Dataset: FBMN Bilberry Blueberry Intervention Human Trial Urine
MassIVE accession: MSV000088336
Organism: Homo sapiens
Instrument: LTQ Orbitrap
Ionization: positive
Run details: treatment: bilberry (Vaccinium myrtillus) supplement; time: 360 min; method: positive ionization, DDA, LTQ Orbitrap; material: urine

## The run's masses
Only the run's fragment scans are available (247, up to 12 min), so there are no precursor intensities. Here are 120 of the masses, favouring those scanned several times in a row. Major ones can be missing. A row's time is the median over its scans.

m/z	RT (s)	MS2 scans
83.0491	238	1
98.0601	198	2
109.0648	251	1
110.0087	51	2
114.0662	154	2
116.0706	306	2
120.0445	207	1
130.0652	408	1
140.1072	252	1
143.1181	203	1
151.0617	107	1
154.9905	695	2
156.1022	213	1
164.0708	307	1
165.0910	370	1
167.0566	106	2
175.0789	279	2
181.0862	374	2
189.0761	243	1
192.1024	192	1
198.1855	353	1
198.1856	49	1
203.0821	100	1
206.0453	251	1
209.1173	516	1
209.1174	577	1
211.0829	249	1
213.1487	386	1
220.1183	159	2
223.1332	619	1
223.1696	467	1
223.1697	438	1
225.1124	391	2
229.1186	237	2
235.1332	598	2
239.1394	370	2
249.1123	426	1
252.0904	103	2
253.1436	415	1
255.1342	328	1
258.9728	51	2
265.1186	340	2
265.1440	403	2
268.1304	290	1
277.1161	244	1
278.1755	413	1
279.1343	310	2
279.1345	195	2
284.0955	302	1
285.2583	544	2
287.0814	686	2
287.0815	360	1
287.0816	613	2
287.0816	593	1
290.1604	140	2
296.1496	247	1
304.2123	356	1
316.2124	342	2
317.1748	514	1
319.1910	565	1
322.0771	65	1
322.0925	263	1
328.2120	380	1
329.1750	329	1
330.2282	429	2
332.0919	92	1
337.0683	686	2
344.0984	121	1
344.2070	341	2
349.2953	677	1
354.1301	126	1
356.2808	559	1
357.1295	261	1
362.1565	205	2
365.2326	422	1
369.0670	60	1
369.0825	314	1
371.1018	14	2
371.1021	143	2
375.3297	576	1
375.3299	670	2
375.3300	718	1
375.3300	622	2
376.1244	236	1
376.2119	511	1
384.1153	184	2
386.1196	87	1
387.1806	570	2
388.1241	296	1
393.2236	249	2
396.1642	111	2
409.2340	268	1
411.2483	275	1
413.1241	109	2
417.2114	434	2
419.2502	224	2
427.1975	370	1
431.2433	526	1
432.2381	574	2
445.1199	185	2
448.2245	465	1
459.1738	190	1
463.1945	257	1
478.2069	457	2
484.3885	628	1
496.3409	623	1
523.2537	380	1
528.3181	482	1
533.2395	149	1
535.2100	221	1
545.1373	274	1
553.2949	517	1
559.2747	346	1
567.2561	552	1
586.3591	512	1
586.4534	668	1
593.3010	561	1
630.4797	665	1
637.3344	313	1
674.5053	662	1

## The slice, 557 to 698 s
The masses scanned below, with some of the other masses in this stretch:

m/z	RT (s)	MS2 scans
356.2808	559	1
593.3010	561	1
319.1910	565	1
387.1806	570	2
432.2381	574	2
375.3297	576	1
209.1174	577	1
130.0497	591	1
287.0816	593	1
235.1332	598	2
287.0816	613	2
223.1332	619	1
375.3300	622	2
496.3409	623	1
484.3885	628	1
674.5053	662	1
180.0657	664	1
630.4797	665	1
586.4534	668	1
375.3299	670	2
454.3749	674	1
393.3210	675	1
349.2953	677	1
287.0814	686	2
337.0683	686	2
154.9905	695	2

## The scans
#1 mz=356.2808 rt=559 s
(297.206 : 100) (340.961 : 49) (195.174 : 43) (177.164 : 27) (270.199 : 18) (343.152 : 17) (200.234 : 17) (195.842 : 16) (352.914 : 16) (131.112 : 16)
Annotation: Losses from the precursor: C3H9N to 297.206. Tentative composition C20H38NO4+. This scan alone may not settle the call. Much of the strong signal is not assigned to this ion.

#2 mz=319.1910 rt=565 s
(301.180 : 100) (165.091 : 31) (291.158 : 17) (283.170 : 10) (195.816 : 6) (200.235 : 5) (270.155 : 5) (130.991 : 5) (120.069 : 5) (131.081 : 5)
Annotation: Losses from the precursor: H2O to 301.180, C2H4 to 291.158, 2 H2O to 283.170. Tentative composition C19H27O4+. This scan alone may not settle the call. Estimated probability 0.88.

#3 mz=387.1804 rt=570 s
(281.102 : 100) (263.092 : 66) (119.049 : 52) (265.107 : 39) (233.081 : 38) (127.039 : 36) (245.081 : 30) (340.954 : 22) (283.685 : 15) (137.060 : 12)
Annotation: Ion C22H27O6+, likely [M+H]+ of C22H26O6; structure open. Estimated probability 0.72.
Possible structures for C22H26O6 [M+H]+ (probability): Cc1ccc(C2OC3COC(c4ccc(C)cc4)OC3C(C(O)CO)O2)cc1 0.10 | Cc1ccc(COC2OC3COC(c4ccc(C)cc4)OC3C(O)C2O)cc1 0.05 | other 0.85

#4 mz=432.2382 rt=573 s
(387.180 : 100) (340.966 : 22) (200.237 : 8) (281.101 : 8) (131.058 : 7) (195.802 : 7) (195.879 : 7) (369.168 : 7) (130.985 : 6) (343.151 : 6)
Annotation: Losses from the precursor: C2H7N to 387.180. Tentative formulas, best first: C24H34NO6+ 0.42.

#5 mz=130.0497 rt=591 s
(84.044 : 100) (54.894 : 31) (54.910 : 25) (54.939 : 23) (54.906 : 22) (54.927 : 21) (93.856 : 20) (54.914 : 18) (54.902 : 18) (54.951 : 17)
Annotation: Losses from the precursor: CH2O2 to 84.044. Composition C5H8NO3+; not identified further. This scan alone may not settle the call. Much of the strong signal is not assigned to this ion.

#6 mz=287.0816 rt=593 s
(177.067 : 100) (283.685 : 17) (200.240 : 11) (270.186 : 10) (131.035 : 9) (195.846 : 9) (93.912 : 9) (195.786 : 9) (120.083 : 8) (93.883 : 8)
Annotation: Tentative composition C9H21O6P2+. This scan alone may not settle the call. Estimated probability 0.71.
Possible structures for C9H20O6P2 [M+H]+ (probability): CCC1(COP(C)(=O)OC)COP(C)(=O)OC1 0.29 | other 0.71

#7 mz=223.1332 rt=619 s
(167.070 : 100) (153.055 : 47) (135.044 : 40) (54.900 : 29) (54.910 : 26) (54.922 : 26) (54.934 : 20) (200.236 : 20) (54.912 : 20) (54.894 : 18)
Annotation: Losses from the precursor: C4H8 to 167.070. Composition C13H19O3+; not identified further. This scan alone may not settle the call. Much of the strong signal is not assigned to this ion.

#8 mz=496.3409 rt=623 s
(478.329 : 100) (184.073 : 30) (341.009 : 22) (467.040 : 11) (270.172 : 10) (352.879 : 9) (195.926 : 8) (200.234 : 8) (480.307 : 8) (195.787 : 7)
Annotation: Losses from the precursor: H2O to 478.329. Composition C24H51NO7P+; not identified further. Estimated probability 0.92. Class: Glycerophospholipids. This scan alone may not settle the call.

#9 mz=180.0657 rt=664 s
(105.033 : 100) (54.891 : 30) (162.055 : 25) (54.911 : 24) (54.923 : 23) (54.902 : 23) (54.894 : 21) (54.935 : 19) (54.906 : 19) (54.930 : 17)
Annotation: Losses from the precursor: H2O to 162.055, C2H5NO2 to 105.033. [M+H]+ of C9H9NO3; a weak lead is Hippuric acid, O=C(O)CNC(=O)c1ccccc1 or something close to it. Much of the strong signal is not assigned to this ion.

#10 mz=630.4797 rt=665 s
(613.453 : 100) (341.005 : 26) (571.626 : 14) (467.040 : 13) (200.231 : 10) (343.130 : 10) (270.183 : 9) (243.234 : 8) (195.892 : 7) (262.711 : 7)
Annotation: Losses from the precursor: NH3 to 613.453. Tentative formulas, best first: C35H65N3NaO5+ 0.98. The first would be C35H65N3O5 as [M+Na]+. Under C35H65N3NaO5+: peaks explained: 613.453 C35H62N2NaO5+, 270.183 C16H25NNaO+.

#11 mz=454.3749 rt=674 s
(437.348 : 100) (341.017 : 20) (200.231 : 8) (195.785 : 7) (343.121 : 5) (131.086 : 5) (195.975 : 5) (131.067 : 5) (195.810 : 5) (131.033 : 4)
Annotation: Losses from the precursor: NH3 to 437.348.

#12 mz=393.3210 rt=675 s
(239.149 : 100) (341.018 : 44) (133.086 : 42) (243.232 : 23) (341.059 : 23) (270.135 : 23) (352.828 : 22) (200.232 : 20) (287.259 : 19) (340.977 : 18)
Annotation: Tentative composition C21H45O6+. Much of the strong signal is not assigned to this ion.

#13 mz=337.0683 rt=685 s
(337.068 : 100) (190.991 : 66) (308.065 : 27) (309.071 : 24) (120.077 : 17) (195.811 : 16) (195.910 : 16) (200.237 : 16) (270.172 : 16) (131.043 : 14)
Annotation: Tentative composition C17H14NaO6+.

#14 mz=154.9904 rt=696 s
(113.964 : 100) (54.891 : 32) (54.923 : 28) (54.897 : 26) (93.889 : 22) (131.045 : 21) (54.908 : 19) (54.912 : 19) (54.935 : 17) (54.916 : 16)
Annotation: Likely inorganic or metal-containing ion. Estimated probability 0.80.

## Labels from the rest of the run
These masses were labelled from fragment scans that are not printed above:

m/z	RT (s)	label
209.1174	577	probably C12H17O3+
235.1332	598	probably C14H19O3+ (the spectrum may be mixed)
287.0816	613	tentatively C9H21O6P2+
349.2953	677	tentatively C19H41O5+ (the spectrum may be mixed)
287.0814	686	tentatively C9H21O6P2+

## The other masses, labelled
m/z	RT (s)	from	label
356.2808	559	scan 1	tentatively C20H38NO4+ (the spectrum may be mixed)
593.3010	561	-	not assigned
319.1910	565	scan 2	tentatively C19H27O4+
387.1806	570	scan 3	probably C22H26O6 [M+H]+
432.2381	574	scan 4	not assigned
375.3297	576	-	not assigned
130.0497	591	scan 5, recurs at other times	probably C5H8NO3+ (the spectrum may be mixed) (perhaps background, or a peak's tail)
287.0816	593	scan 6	tentatively C9H21O6P2+
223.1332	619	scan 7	probably C13H19O3+ (the spectrum may be mixed)
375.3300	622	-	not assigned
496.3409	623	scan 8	probably C24H51NO7P+
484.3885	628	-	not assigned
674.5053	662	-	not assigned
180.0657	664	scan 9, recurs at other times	tentatively Hippuric acid or an isomer, C9H9NO3 [M+H]+ (the spectrum may be mixed) (perhaps background, or a peak's tail)
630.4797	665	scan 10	not assigned
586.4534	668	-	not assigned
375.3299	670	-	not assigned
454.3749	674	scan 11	not assigned
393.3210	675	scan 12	tentatively C21H45O6+ (the spectrum may be mixed)
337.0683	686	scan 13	tentatively C17H14NaO6+
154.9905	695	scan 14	probably an inorganic or metal-containing ion